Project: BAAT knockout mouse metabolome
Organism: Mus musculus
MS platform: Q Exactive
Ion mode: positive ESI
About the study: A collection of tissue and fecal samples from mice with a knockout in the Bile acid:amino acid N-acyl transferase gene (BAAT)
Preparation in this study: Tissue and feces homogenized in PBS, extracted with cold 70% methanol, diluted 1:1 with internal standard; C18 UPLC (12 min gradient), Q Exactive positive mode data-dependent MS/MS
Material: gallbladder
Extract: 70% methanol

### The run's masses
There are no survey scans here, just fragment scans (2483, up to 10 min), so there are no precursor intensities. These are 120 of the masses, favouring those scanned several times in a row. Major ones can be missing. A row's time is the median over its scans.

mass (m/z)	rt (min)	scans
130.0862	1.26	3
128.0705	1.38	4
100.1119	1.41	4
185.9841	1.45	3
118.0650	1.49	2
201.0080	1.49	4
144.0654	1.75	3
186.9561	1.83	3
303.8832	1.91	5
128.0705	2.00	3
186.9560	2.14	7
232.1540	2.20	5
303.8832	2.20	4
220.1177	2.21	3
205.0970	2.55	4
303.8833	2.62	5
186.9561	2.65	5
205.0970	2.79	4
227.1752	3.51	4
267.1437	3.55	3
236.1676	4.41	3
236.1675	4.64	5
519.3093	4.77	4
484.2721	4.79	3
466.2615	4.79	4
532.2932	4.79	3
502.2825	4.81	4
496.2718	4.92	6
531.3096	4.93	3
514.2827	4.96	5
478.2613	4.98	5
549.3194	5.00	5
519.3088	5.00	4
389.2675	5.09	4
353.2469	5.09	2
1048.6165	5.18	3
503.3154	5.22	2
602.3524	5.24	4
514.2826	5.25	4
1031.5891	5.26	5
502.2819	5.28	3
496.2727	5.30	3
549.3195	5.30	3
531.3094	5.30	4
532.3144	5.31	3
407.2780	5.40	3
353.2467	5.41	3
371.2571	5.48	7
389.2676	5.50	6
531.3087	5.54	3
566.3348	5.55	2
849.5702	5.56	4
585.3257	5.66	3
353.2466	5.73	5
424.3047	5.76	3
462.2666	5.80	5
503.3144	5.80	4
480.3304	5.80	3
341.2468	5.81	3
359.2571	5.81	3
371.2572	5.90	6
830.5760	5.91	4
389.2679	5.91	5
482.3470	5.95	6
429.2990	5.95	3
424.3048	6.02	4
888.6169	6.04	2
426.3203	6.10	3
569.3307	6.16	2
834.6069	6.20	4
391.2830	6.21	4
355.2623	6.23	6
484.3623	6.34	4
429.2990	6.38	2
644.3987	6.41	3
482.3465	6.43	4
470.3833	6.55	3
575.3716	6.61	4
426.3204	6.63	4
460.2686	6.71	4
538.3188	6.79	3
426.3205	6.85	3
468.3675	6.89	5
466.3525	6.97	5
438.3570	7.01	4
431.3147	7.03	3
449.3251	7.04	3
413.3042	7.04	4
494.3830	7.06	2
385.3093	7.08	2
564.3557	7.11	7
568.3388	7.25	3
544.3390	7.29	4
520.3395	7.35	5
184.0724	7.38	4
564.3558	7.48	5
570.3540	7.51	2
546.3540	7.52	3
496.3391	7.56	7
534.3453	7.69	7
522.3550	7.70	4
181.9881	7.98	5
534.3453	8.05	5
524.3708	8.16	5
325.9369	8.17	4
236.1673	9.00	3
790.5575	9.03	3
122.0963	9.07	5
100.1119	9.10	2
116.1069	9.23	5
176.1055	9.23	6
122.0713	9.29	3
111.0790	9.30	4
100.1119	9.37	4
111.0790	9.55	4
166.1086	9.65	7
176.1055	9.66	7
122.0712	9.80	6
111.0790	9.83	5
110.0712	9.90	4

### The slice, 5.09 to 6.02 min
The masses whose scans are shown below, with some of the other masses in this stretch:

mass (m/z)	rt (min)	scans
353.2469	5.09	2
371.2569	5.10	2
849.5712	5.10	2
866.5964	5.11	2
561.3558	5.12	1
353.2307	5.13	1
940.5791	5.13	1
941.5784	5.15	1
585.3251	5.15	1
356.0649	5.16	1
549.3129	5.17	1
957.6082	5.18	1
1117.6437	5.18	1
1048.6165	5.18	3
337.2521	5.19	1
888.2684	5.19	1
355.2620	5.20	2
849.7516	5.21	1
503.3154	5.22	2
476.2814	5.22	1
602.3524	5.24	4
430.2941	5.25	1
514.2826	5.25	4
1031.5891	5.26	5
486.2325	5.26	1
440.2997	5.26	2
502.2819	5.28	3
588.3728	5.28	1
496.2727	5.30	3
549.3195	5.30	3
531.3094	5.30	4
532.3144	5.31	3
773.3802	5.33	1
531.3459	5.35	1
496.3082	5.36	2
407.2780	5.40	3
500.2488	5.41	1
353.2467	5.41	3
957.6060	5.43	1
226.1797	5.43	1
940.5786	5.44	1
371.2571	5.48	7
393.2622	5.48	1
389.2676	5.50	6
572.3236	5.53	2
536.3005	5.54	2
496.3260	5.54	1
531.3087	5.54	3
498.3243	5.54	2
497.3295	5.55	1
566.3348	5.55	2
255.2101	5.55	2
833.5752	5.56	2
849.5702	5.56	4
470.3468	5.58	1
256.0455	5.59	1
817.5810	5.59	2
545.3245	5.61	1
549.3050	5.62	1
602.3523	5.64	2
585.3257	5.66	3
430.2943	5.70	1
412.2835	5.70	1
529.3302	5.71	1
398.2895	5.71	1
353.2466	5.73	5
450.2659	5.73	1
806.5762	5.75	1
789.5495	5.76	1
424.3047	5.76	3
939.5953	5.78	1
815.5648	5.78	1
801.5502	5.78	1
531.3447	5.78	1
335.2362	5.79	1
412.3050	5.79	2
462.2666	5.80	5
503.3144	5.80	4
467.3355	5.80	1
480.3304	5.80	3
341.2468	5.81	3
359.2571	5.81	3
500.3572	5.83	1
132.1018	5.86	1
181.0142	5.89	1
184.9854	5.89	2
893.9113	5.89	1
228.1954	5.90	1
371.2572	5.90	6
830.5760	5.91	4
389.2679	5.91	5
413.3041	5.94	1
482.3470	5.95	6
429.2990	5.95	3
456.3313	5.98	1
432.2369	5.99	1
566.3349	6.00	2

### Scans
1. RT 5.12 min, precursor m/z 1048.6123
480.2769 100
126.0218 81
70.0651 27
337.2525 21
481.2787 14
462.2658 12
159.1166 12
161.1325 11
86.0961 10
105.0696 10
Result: Best ion formula, uncertain: C52H94N3O14S2+. This ion alone may not settle the call. Confidence 0.87.
Peak formulas, by exact mass: m/z 70.0651 C4H8N+; m/z 86.0961 C5H12N+; m/z 105.0696 C8H9+; m/z 126.0218 C2H8NO3S+; m/z 159.1166 C12H15+; m/z 161.1325 C12H17+; m/z 480.2769 C26H42NO5S+

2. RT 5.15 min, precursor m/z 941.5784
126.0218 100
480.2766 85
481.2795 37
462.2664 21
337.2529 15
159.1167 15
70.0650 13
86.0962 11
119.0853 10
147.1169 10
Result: Low-mass fragments fit 159.1167 C12H15+, 147.1169 C11H15+, 119.0853 C9H11+, 86.0962 C5H12N+, 70.0650 C4H8N+. No formula scored well. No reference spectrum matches.

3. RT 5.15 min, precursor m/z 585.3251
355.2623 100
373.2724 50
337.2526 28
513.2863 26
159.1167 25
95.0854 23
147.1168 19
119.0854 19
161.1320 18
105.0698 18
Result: [M+H]+ of C30H48O11; a weak lead is hyocholoyl-24-O-(beta-glucuronate), CC(CCC(=O)OC1OC(C(=O)O)C(O)C(O)C1O)C1CCC2C3C(O)C(O)C4CC(O)CCC4(C)C3CCC12C or something close to it. Confidence 0.51. Likely class: Steroids and steroid derivatives.
Peak formulas, by exact mass: m/z 95.0854 C7H11+; m/z 105.0698 C8H9+; m/z 119.0854 C9H11+; m/z 147.1168 C11H15+; m/z 159.1167 C12H15+; m/z 161.1320 C12H17+; m/z 355.2623 C24H35O2+; m/z 373.2724 C24H37O3+
Candidates for C30H48O11 [M+H]+, with the chance of each: hyocholoyl-24-O-(beta-glucuronate), CC(CCC(=O)OC1OC(C(=O)O)C(O)C(O)C1O)C1CCC2C3C(O)C(O)C4CC(O)CCC4(C)C3CCC12C: 0.39; not listed: 0.61

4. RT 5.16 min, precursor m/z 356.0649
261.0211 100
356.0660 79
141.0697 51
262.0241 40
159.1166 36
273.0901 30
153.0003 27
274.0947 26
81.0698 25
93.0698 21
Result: Low-mass fragments fit 141.0697 C11H9+, 93.0698 C7H9+, 81.0698 C6H9+. No formula scored well. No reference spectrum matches.

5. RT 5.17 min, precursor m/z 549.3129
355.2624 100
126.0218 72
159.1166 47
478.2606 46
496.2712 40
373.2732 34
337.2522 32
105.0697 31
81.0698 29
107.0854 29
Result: Low-mass fragments fit 159.1166 C12H15+, 107.0854 C8H11+, 105.0697 C8H9+, 81.0698 C6H9+. No formula scored well. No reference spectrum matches.

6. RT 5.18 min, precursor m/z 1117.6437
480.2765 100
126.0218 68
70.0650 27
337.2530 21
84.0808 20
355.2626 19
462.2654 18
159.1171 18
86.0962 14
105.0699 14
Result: Low-mass fragments fit 159.1171 C12H15+, 105.0699 C8H9+, 86.0962 C5H12N+, 84.0808 C5H10N+, 70.0650 C4H8N+. Possible markers: 84.0808 (lysine or pipecolate immonium), 70.0650 (proline immonium). No formula scored well. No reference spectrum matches.

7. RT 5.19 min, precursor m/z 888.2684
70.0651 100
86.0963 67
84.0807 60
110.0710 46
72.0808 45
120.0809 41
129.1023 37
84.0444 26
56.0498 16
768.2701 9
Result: Low-mass fragments fit 129.1023 C6H13N2O+, 120.0809 C8H10N+, 110.0710 C5H8N3+, 86.0963 C5H12N+, 84.0807 C5H10N+, 84.0444 C4H6NO+, 72.0808 C4H10N+, 70.0651 C4H8N+, 56.0498 C3H6N+. Possible markers: 120.0809 (phenylalanine immonium), 110.0710 (histidine immonium), 86.0963 (leucine or isoleucine immonium). No formula scored well. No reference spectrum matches.

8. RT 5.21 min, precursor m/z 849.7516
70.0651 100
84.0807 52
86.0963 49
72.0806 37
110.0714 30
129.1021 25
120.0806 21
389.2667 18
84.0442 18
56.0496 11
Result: Low-mass fragments fit 129.1021 C6H13N2O+, 120.0806 C8H10N+, 86.0963 C5H12N+, 84.0807 C5H10N+, 84.0442 C4H6NO+, 72.0806 C4H10N+, 70.0651 C4H8N+, 56.0496 C3H6N+. Possible markers: 120.0806 (phenylalanine immonium), 86.0963 (leucine or isoleucine immonium), 84.0807 (lysine or pipecolate immonium). No formula scored well. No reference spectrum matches.

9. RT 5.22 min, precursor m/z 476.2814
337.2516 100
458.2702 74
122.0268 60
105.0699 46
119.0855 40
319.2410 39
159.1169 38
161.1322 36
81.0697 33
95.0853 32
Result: [M+H-2H2O]+ of C27H45NO6S; best candidate, uncertain: Cys-CA, CC(CCC(=O)NC(CS)C(=O)O)C1CCC2C3C(O)CC4CC(O)CCC4(C)C3CC(O)C12C. Confidence 0.58. Likely class: Steroids and steroid derivatives.
Peak formulas, by exact mass: m/z 81.0697 C6H9+; m/z 95.0853 C7H11+; m/z 105.0699 C8H9+; m/z 119.0855 C9H11+; m/z 122.0268 C3H8NO2S+; m/z 159.1169 C12H15+; m/z 161.1322 C12H17+; m/z 319.2410 C24H31+; m/z 337.2516 C24H33O+; m/z 458.2702 C27H40NO3S+ (loss of H2O)
Candidates for C27H45NO6S [M+H-2H2O]+, with the chance of each: Cys-CA, CC(CCC(=O)NC(CS)C(=O)O)C1CCC2C3C(O)CC4CC(O)CCC4(C)C3CC(O)C12C: 0.58; not listed: 0.42

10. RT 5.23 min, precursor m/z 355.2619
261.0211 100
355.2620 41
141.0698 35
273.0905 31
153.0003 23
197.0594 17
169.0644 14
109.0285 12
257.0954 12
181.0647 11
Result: Best ion formula, uncertain: C24H35O2+. A better scan would help confirm this.

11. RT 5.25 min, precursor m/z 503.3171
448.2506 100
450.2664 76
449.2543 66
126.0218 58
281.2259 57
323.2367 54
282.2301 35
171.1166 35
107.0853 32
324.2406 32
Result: Low-mass fragments fit 171.1166 C13H15+, 107.0853 C8H11+. No formula scored well. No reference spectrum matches.

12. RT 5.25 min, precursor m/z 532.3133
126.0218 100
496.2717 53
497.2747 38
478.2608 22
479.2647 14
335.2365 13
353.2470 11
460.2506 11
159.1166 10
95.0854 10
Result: C26H47N2O7S+; most likely C26H43NO7S as [M+NH4]+. No structure assigned. Confidence 0.83. Likely class: Steroids and steroid derivatives. The selected precursor is its M+1 isotope peak.

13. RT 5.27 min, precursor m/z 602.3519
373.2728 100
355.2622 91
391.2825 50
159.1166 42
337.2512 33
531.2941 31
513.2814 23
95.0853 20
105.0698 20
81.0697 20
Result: [M+NH4]+ of C30H48O11; a weak lead is hyocholoyl-24-O-(beta-glucuronate), CC(CCC(=O)OC1OC(C(=O)O)C(O)C(O)C1O)C1CCC2C3C(O)C(O)C4CC(O)CCC4(C)C3CCC12C or something close to it. Confidence 0.51. Likely class: Steroids and steroid derivatives.
Peak formulas, by exact mass: m/z 81.0697 C6H9+; m/z 95.0853 C7H11+; m/z 105.0698 C8H9+; m/z 159.1166 C12H15+; m/z 373.2728 C24H37O3+; m/z 391.2825 C24H39O4+; m/z 531.2941 C30H43O8+
Candidates for C30H48O11 [M+NH4]+, with the chance of each: hyocholoyl-24-O-(beta-glucuronate), CC(CCC(=O)OC1OC(C(=O)O)C(O)C(O)C1O)C1CCC2C3C(O)C(O)C4CC(O)CCC4(C)C3CCC12C: 0.09; CC(CCC(=O)O)C1CCC2C3C(OC4OC(C(=O)O)C(O)C(O)C4O)C(O)C4CC(O)CCC4(C)C3CCC12C: 0.04; not listed: 0.87

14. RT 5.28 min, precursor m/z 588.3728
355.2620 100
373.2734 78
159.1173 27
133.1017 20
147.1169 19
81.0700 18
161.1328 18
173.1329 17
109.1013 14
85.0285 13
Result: C30H54NO10+; most likely C30H50O10 as [M+NH4]+. No structure assigned. Confidence 0.95.
Peak formulas, by exact mass: m/z 81.0700 C6H9+; m/z 85.0285 C4H5O2+; m/z 109.1013 C8H13+; m/z 133.1017 C10H13+; m/z 147.1169 C11H15+; m/z 159.1173 C12H15+; m/z 161.1328 C12H17+; m/z 173.1329 C13H17+
Candidates for C30H50O10 [M+NH4]+, with the chance of each: CC(CCC(=O)O)C1CCC2C3C(O)C(O)C4CC(OC5OC(CO)C(O)C(O)C5O)CCC4(C)C3CCC12C: 0.16; CC(CCC(=O)O)C1CCC2C3C(O)C(OC4OC(CO)C(O)C(O)C4O)C4CC(O)CCC4(C)C3CCC12C (in silico): 0.07; not listed: 0.77

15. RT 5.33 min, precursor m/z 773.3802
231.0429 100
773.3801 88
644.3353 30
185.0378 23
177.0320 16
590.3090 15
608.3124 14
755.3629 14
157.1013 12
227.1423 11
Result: Low-mass fragments fit 157.1013 C12H13+. No formula scored well. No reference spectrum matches.

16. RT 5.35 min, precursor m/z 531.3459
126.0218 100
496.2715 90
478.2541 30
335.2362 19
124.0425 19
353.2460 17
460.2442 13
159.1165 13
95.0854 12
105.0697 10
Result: Best ion formula, uncertain: C27H51N2O6S+. Confidence 0.66.
Peak formulas, by exact mass: m/z 95.0854 C7H11+; m/z 105.0697 C8H9+; m/z 124.0425 C3H10NO2S+; m/z 126.0218 C2H8NO3S+; m/z 159.1165 C12H15+
Candidates for C27H47NO6S [M+NH4]+, with the chance of each: CC(CCC(=O)NCCS(=O)(=O)O)C1CCC2C3C(CCC12C)C1(C)CCC(O)CC1CC3(C)O: 0.28; CC(CCC(=O)NCCS(=O)(=O)O)C1CCC2C3CCC4CC(O)CC(C)C4(C)C3CC(O)C12C: 0.10; CC(CCC(=O)NCCS(=O)(=O)O)C1CCC2C3C(O)C(C)C4CC(O)CCC4(C)C3CCC12C: 0.09; CC(CCC(=O)NCCS(=O)(=O)O)C1CCC2C3C(O)CC4(C)CC(O)CCC4(C)C3CCC12C: 0.03; not listed: 0.50

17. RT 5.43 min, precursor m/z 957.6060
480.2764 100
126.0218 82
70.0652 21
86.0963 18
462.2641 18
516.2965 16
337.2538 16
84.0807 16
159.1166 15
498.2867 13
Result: Low-mass fragments fit 159.1166 C12H15+, 86.0963 C5H12N+, 84.0807 C5H10N+, 70.0652 C4H8N+. Possible markers: 86.0963 (leucine or isoleucine immonium), 84.0807 (lysine or pipecolate immonium), 70.0652 (proline immonium). No formula scored well. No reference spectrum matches.

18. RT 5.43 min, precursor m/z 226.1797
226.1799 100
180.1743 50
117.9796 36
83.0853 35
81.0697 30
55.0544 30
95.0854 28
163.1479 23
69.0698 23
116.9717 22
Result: Best ion formula, uncertain: C13H24NO2+. Confidence 0.81.
Peak formulas, by exact mass: m/z 55.0544 C4H7+; m/z 69.0698 C5H9+; m/z 81.0697 C6H9+; m/z 83.0853 C6H11+; m/z 95.0854 C7H11+; m/z 163.1479 C12H19+ (loss of CH5NO2); m/z 180.1743 C12H22N+ (loss of CH2O2); m/z 226.1799 C13H24NO2+ (precursor)

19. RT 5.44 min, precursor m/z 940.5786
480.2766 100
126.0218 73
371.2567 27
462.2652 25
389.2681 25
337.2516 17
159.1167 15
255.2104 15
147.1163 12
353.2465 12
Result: Low-mass fragments fit 159.1167 C12H15+, 147.1163 C11H15+. No formula scored well. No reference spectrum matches.

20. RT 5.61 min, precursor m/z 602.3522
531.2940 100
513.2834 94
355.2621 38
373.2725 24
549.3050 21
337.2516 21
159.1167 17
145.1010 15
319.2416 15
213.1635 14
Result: [M+NH4]+ of C30H48O11; a weak lead is choloyl-24-O-(beta-glucuronate), CC(CCC(=O)OC1OC(C(=O)O)C(O)C(O)C1O)C1CCC2C3C(O)CC4CC(O)CCC4(C)C3CC(O)C12C or something close to it. Confidence 0.52. Likely class: Steroids and steroid derivatives.
Peak formulas, by exact mass: m/z 145.1010 C11H13+; m/z 159.1167 C12H15+; m/z 213.1635 C16H21+; m/z 319.2416 C24H31+; m/z 373.2725 C24H37O3+; m/z 513.2834 C30H41O7+; m/z 531.2940 C30H43O8+; m/z 549.3050 C30H45O9+ (loss of 2 H2O + NH3)
Candidates for C30H48O11 [M+NH4]+, with the chance of each: choloyl-24-O-(beta-glucuronate), CC(CCC(=O)OC1OC(C(=O)O)C(O)C(O)C1O)C1CCC2C3C(O)CC4CC(O)CCC4(C)C3CC(O)C12C: 0.16; Cholic acid glucuronide, CC(CCC(=O)O)C1CCC2C3C(O)CC4CC(OC5OC(C(=O)O)C(O)C(O)C5O)CCC4(C)C3CC(O)C12C: 0.05; not listed: 0.79

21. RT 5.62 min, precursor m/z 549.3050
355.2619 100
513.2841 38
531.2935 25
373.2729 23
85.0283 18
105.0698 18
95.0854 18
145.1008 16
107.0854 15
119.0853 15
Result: Appears at about the same time as scan 20, and the two masses fit one molecule, C30H48O11, as [M+NH4]+ there and [M+H-2H2O]+ here. The ion is then C30H45O9+.
Peak formulas, by exact mass: m/z 85.0283 C4H5O2+; m/z 95.0854 C7H11+; m/z 105.0698 C8H9+; m/z 107.0854 C8H11+; m/z 119.0853 C9H11+; m/z 145.1008 C11H13+; m/z 355.2619 C24H35O2+; m/z 373.2729 C24H37O3+; m/z 513.2841 C30H41O7+ (loss of 2 H2O); m/z 531.2935 C30H43O8+ (loss of H2O)

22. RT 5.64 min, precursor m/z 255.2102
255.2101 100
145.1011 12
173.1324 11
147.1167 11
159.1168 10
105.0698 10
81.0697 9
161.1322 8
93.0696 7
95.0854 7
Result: The ion is C19H27+. Confidence 1.00. Likely class: Steroids and steroid derivatives.
Peak formulas, by exact mass: m/z 81.0697 C6H9+; m/z 93.0696 C7H9+; m/z 95.0854 C7H11+; m/z 105.0698 C8H9+; m/z 145.1011 C11H13+; m/z 147.1167 C11H15+; m/z 159.1168 C12H15+ (loss of C7H12); m/z 161.1322 C12H17+ (loss of C7H10); m/z 173.1324 C13H17+ (loss of C6H10); m/z 255.2101 C19H27+ (precursor)

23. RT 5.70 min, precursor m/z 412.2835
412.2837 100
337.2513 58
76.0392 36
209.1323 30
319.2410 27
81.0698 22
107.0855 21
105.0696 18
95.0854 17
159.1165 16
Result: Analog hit: glycodeoxycholic acid | CC(CCC(=O)NCC(=O)O)C1CCC2C3CCC4CC(O)CCC4(C)C3CC(O)C12C | [M+H-2H2O]+ | delta -2.0157 | -H2. (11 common, 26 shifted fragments) Ion formula C26H38NO3+. Treat the relationship as a lead only.
Peak formulas, by exact mass: m/z 76.0392 C2H6NO2+; m/z 81.0698 C6H9+; m/z 95.0854 C7H11+; m/z 105.0696 C8H9+; m/z 107.0855 C8H11+; m/z 159.1165 C12H15+; m/z 209.1323 C16H17+; m/z 319.2410 C24H31+ (loss of C2H7NO3); m/z 337.2513 C24H33O+ (loss of C2H5NO2); m/z 412.2837 C26H38NO3+ (precursor)

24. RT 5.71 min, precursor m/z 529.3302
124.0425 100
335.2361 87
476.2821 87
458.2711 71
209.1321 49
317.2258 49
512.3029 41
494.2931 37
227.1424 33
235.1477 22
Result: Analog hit: a known compound | CC(CCC(=O)NCCS(=O)(=O)O)C1CCC2C3C(O)CC4CC(=O)CCC4(C)C3CC(O)C12C | [M+NH4]+ | delta -1.9793 | +CH2 -O. (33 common, 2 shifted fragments) Ion C27H49N2O6S+, neutral C27H45NO6S. The formula is firmer than the structure.
Peak formulas, by exact mass: m/z 124.0425 C3H10NO2S+; m/z 227.1424 C16H19O+

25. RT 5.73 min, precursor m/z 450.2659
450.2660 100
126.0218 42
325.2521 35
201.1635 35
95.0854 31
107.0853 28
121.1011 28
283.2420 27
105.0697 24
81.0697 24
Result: The ion is C25H40NO4S+. Confidence 0.99. Likely class: Steroids and steroid derivatives.
Peak formulas, by exact mass: m/z 81.0697 C6H9+; m/z 95.0854 C7H11+; m/z 105.0697 C8H9+; m/z 107.0853 C8H11+; m/z 121.1011 C9H13+; m/z 126.0218 C2H8NO3S+; m/z 201.1635 C15H21+; m/z 283.2420 C21H31+; m/z 325.2521 C23H33O+; m/z 450.2660 C25H40NO4S+ (precursor)

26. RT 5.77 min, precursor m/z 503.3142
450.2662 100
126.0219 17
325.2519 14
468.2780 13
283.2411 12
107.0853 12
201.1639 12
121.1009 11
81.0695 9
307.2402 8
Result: [M+NH4]+ of C25H43NO6S; best candidate, uncertain: CC(CC(=O)NCCS(=O)(=O)O)C1CCC2C3C(O)CC4CC(O)CCC4(C)C3CCC12C. Confidence 0.61. Likely class: Steroids and steroid derivatives.
Peak formulas, by exact mass: m/z 81.0695 C6H9+; m/z 107.0853 C8H11+; m/z 121.1009 C9H13+; m/z 126.0219 C2H8NO3S+; m/z 201.1639 C15H21+; m/z 307.2402 C15H35N2O2S+; m/z 325.2519 C23H33O+; m/z 450.2662 C25H40NO4S+ (loss of 2 H2O + NH3); m/z 468.2780 C25H42NO5S+ (loss of H2O + NH3)
Candidates for C25H43NO6S [M+NH4]+, with the chance of each: CC(CC(=O)NCCS(=O)(=O)O)C1CCC2C3C(O)CC4CC(O)CCC4(C)C3CCC12C: 0.61; CC(CC(=O)NCCS(=O)(=O)O)C1CCC2C1C(C)CC1C2C(O)CC2CC(O)CCC21C: 0.08; not listed: 0.31

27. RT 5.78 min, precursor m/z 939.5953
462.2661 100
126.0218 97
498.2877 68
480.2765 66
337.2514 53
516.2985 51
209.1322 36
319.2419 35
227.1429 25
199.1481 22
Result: No formula scored well. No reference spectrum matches.

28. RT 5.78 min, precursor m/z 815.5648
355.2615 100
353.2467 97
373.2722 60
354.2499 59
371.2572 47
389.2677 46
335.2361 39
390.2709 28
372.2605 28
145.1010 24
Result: Best ion formula, uncertain: C48H79O10+. This ion alone may not settle the call. Confidence 0.62.
Peak formulas, by exact mass: m/z 145.1010 C11H13+; m/z 335.2361 C24H31O+; m/z 353.2467 C24H33O2+; m/z 355.2615 C24H35O2+; m/z 371.2572 C24H35O3+; m/z 373.2722 C24H37O3+; m/z 389.2677 C24H37O4+

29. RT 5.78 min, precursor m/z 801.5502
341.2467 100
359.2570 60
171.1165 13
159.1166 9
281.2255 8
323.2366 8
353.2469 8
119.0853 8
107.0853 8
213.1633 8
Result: Low-mass fragments fit 171.1165 C13H15+, 159.1166 C12H15+, 119.0853 C9H11+, 107.0853 C8H11+. No formula scored well. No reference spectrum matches.

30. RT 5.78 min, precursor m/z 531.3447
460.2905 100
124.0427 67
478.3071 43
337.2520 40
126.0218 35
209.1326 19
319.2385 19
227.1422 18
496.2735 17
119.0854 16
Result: C27H51N2O6S+; most likely C27H47NO6S as [M+NH4]+. No structure assigned. Confidence 0.97.
Peak formulas, by exact mass: m/z 119.0854 C9H11+; m/z 124.0427 C3H10NO2S+; m/z 126.0218 C2H8NO3S+; m/z 227.1422 C16H19O+; m/z 319.2385 C19H31N2O2+
Candidates for C27H47NO6S [M+NH4]+, with the chance of each: CC(CCC(=O)NCCS(C)(=O)=O)C1CCC2C3C(O)CC4CC(O)CCC4(C)C3CC(O)C12C: 0.45; not listed: 0.55

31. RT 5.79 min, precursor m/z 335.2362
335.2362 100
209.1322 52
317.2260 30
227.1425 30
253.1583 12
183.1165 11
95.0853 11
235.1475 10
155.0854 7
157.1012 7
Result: Best ion formula, uncertain: C24H31O+. Possibly formed in the source. Confidence 0.85.
Peak formulas, by exact mass: m/z 95.0853 C7H11+; m/z 155.0854 C12H11+; m/z 157.1012 C12H13+; m/z 183.1165 C14H15+; m/z 209.1322 C16H17+; m/z 227.1425 C16H19O+; m/z 235.1475 C18H19+; m/z 253.1583 C18H21O+ (loss of C6H10); m/z 317.2260 C24H29+ (loss of H2O); m/z 335.2362 C24H31O+ (precursor)

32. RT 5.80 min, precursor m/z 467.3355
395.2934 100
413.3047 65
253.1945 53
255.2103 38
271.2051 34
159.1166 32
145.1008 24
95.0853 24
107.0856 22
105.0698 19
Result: C27H47O6+; most likely C27H46O6 as [M+H]+. No structure assigned. Confidence 0.98. Likely class: Steroids and steroid derivatives.
Peak formulas, by exact mass: m/z 95.0853 C7H11+; m/z 105.0698 C8H9+; m/z 107.0856 C8H11+; m/z 145.1008 C11H13+; m/z 159.1166 C12H15+; m/z 253.1945 C19H25+; m/z 255.2103 C19H27+; m/z 395.2934 C27H39O2+; m/z 413.3047 C27H41O3+ (loss of 3 H2O)
Candidates for C27H46O6 [M+H]+, with the chance of each: CC(CCC(O)C(C)C1C(O)CC2C3C(O)CC4CC(O)CCC4(C)C3CCC21C)C(=O)O: 0.23; CC(CCC(O)C(C)C1CCC2C3C(O)CC4CC(O)CCC4(C)C3CC(O)C12C)C(=O)O: 0.13; CC(CCC(O)C(C)C1CC(O)C2C3C(O)CC4CC(O)CCC4(C)C3CCC12C)C(=O)O: 0.05; not listed: 0.59

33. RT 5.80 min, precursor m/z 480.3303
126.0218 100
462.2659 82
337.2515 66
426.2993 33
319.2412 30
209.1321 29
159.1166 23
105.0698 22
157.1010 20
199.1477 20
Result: Best ion formula, uncertain: C27H46NO6+. Confidence 0.80. Likely class: Steroids and steroid derivatives.
Peak formulas, by exact mass: m/z 105.0698 C8H9+; m/z 157.1010 C12H13+; m/z 159.1166 C12H15+; m/z 199.1477 C15H19+; m/z 209.1321 C16H17+; m/z 319.2412 C24H31+; m/z 337.2515 C24H33O+; m/z 426.2993 C27H40NO3+ (loss of 3 H2O)

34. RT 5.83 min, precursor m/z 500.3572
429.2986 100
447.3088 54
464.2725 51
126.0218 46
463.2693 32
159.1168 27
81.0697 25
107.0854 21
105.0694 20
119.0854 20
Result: C27H50NO7+; most likely C27H46O7 as [M+NH4]+. No structure assigned. Confidence 0.94. Likely class: Steroids and steroid derivatives.
Peak formulas, by exact mass: m/z 81.0697 C6H9+; m/z 105.0694 C8H9+; m/z 107.0854 C8H11+; m/z 119.0854 C9H11+; m/z 159.1168 C12H15+; m/z 429.2986 C27H41O4+; m/z 447.3088 C27H43O5+ (loss of 2 H2O + NH3)
Candidates for C27H46O7 [M+NH4]+, with the chance of each: CC(CCC(=O)OCC(O)CO)C1CCC2C3C(O)CC4CC(O)CCC4(C)C3CC(O)C12C (in silico): 0.12; CC(CCC(=O)OC(CO)CO)C1CCC2C3C(O)CC4CC(O)CCC4(C)C3CC(O)C12C (in silico): 0.04; not listed: 0.84

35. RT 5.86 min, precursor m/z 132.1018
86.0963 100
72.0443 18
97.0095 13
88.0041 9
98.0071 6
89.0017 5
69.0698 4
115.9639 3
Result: [M+H]+ of C6H13NO2; a weak lead is Leucine, CC(C)CC(N)C(=O)O or something close to it. Confidence 0.68. Likely class: Carboxylic acids and derivatives.
Peak formulas, by exact mass: m/z 72.0443 C3H6NO+ (loss of C3H8O); m/z 86.0963 C5H12N+ (loss of CH2O2)

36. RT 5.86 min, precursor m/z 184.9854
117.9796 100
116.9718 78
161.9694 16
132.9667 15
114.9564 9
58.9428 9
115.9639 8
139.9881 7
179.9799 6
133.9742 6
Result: Likely inorganic or metal-containing ion. Confidence 0.80.

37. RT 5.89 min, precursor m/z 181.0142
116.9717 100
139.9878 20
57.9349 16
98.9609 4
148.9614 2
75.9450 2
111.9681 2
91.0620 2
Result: Likely inorganic or metal-containing ion. Confidence 0.80.

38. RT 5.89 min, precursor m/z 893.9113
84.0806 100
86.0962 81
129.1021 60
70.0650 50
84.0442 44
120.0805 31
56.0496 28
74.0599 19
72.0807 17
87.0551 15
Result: Low-mass fragments fit 129.1021 C6H13N2O+, 120.0805 C8H10N+, 87.0551 C3H7N2O+, 86.0962 C5H12N+, 84.0806 C5H10N+, 84.0442 C4H6NO+, 74.0599 C3H8NO+, 72.0807 C4H10N+, 70.0650 C4H8N+, 56.0496 C3H6N+. Possible markers: 120.0805 (phenylalanine immonium), 86.0962 (leucine or isoleucine immonium), 84.0806 (lysine or pipecolate immonium). No formula scored well. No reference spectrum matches.

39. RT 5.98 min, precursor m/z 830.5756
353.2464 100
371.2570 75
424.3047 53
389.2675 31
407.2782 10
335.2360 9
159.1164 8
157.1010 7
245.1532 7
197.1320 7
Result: [2M+NH4]+ of C24H38O5; a weak lead is CC(CCC(=O)O)C1CCC2C3C(O)C(=O)C4CC(O)CCC4(C)C3CCC12C or something close to it. This ion alone may not settle the call. Confidence 0.50.
Peak formulas, by exact mass: m/z 157.1010 C12H13+; m/z 159.1164 C12H15+; m/z 197.1320 C15H17+; m/z 245.1532 C16H21O2+; m/z 335.2360 C24H31O+; m/z 353.2464 C24H33O2+; m/z 371.2570 C24H35O3+; m/z 389.2675 C24H37O4+; m/z 407.2782 C24H39O5+; m/z 424.3047 C24H42NO5+

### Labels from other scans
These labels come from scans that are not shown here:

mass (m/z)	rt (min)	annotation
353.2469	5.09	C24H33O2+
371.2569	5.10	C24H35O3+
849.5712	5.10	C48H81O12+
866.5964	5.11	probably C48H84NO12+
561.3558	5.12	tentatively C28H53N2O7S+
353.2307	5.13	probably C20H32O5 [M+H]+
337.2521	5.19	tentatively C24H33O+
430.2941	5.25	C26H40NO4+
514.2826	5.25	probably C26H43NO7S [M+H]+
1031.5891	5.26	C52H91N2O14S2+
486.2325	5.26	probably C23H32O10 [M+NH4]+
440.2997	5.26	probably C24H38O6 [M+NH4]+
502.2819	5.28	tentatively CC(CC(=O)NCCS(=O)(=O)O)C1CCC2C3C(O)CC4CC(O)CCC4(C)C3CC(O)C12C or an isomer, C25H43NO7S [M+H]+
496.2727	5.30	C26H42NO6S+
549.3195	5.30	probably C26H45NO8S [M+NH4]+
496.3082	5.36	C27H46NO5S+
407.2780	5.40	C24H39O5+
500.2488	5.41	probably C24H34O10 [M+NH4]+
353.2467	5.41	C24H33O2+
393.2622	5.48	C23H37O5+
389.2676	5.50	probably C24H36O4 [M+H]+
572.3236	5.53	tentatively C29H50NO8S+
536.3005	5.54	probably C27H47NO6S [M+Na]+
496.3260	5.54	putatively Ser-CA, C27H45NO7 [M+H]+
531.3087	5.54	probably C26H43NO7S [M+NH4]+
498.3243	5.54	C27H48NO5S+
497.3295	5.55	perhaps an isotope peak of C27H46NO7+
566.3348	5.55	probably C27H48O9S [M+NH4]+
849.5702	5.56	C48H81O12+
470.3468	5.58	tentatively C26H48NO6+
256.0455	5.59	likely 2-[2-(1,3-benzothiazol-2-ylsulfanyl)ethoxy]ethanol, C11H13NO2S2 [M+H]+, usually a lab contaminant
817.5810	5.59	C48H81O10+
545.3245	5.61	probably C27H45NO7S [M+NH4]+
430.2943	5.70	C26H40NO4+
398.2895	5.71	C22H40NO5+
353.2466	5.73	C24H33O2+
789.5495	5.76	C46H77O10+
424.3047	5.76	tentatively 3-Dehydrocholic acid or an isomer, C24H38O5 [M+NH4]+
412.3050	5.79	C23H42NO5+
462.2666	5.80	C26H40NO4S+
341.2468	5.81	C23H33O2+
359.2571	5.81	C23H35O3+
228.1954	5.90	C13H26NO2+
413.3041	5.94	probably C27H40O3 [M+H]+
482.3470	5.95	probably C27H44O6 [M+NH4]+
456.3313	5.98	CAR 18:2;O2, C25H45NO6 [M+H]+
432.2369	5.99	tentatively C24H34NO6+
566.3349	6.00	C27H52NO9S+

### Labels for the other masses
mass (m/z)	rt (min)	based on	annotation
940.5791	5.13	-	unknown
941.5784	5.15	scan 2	unknown
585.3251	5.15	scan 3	tentatively hyocholoyl-24-O-(beta-glucuronate) or an isomer, C30H48O11 [M+H]+
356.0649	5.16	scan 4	unknown
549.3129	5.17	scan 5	unknown
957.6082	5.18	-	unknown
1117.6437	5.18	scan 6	unknown
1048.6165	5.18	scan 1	tentatively C52H94N3O14S2+
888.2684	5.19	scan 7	unknown
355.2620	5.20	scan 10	tentatively C24H35O2+
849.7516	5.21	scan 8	unknown
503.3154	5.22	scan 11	unknown
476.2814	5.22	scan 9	tentatively Cys-CA, C27H45NO6S [M+H-2H2O]+
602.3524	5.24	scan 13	tentatively hyocholoyl-24-O-(beta-glucuronate) or an isomer, C30H48O11 [M+NH4]+
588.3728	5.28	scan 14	probably C30H50O10 [M+NH4]+
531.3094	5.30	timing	probably [M+NH4]+ of the molecule that gives 514.2826 (C26H43NO7S)
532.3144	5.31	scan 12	perhaps an isotope peak of C26H47N2O7S+
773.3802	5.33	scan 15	unknown
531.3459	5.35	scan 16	tentatively C27H51N2O6S+
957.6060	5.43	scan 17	unknown
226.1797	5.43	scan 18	tentatively C13H24NO2+
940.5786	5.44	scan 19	unknown
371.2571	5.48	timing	probably [M+H-H2O]+ of the molecule that gives 389.2676 (C24H36O4)
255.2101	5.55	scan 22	C19H27+
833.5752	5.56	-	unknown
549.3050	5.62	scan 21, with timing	probably [M+H-2H2O]+ of the molecule that gives 602.3523 (tentatively choloyl-24-O-(beta-glucuronate) or an isomer)
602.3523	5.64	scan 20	tentatively choloyl-24-O-(beta-glucuronate) or an isomer, C30H48O11 [M+NH4]+
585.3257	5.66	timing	probably [M+H]+ of the molecule that gives 602.3523 (tentatively choloyl-24-O-(beta-glucuronate) or an isomer)
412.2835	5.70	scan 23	C26H38NO3+
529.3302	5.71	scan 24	probably C27H45NO6S [M+NH4]+
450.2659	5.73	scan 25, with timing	probably [M+H-2H2O]+ of the molecule that gives 503.3144 (C25H43NO6S)
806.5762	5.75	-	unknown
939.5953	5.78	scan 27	unknown
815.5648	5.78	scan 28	tentatively C48H79O10+
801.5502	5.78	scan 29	unknown
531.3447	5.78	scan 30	probably C27H47NO6S [M+NH4]+
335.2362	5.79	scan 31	tentatively C24H31O+
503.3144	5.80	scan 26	tentatively CC(CC(=O)NCCS(=O)(=O)O)C1CCC2C3C(O)CC4CC(O)CCC4(C)C3CCC12C, C25H43NO6S [M+NH4]+
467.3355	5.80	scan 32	probably C27H46O6 [M+H]+
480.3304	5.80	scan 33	tentatively C27H46NO6+
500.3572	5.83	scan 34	probably C27H46O7 [M+NH4]+
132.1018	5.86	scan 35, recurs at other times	tentatively Leucine or an isomer, C6H13NO2 [M+H]+ (perhaps background, or a peak's tail)
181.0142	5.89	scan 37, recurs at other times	probably an inorganic or metal-containing ion (perhaps background, or a peak's tail)
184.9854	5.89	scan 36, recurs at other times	probably an inorganic or metal-containing ion (perhaps background, or a peak's tail)
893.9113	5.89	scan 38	unknown
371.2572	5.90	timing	probably [M+H-2H2O]+ of the molecule that gives 830.5760 (C24H38O5)
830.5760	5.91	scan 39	tentatively CC(CCC(=O)O)C1CCC2C3C(O)C(=O)C4CC(O)CCC4(C)C3CCC12C or an isomer, C24H38O5 [2M+NH4]+
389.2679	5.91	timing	probably [M+H-H2O]+ of the molecule that gives 830.5760 (C24H38O5)
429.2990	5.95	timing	probably [M+H-2H2O]+ of the molecule that gives 482.3470 (C27H44O6)

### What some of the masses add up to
- At 5.25 min, 2 masses probably come from one molecule, C26H43NO7S: 514.2826 [M+H]+ and 531.3094 [M+NH4]+.
- At 5.50 min, 2 masses probably come from one molecule, C24H36O4: 389.2676 [M+H]+ and 371.2571 [M+H-H2O]+.
- At 5.64 min, 3 masses probably come from one molecule, tentatively choloyl-24-O-(beta-glucuronate) or an isomer (C30H48O11): 602.3523 [M+NH4]+, 585.3257 [M+H]+ and 549.3050 [M+H-2H2O]+.
- At 5.80 min, 2 masses probably come from one molecule, tentatively CC(CC(=O)NCCS(=O)(=O)O)C1CCC2C3C(O)CC4CC(O)CCC4(C)C3CCC12C (C25H43NO6S): 503.3144 [M+NH4]+ and 450.2659 [M+H-2H2O]+.
- At 5.91 min, 3 masses probably come from one molecule, tentatively CC(CCC(=O)O)C1CCC2C3C(O)C(=O)C4CC(O)CCC4(C)C3CCC12C or an isomer (C24H38O5): 830.5760 [2M+NH4]+, 389.2679 [M+H-H2O]+ and 371.2572 [M+H-2H2O]+.
- At 5.95 min, 2 masses probably come from one molecule, C27H44O6: 482.3470 [M+NH4]+ and 429.2990 [M+H-2H2O]+.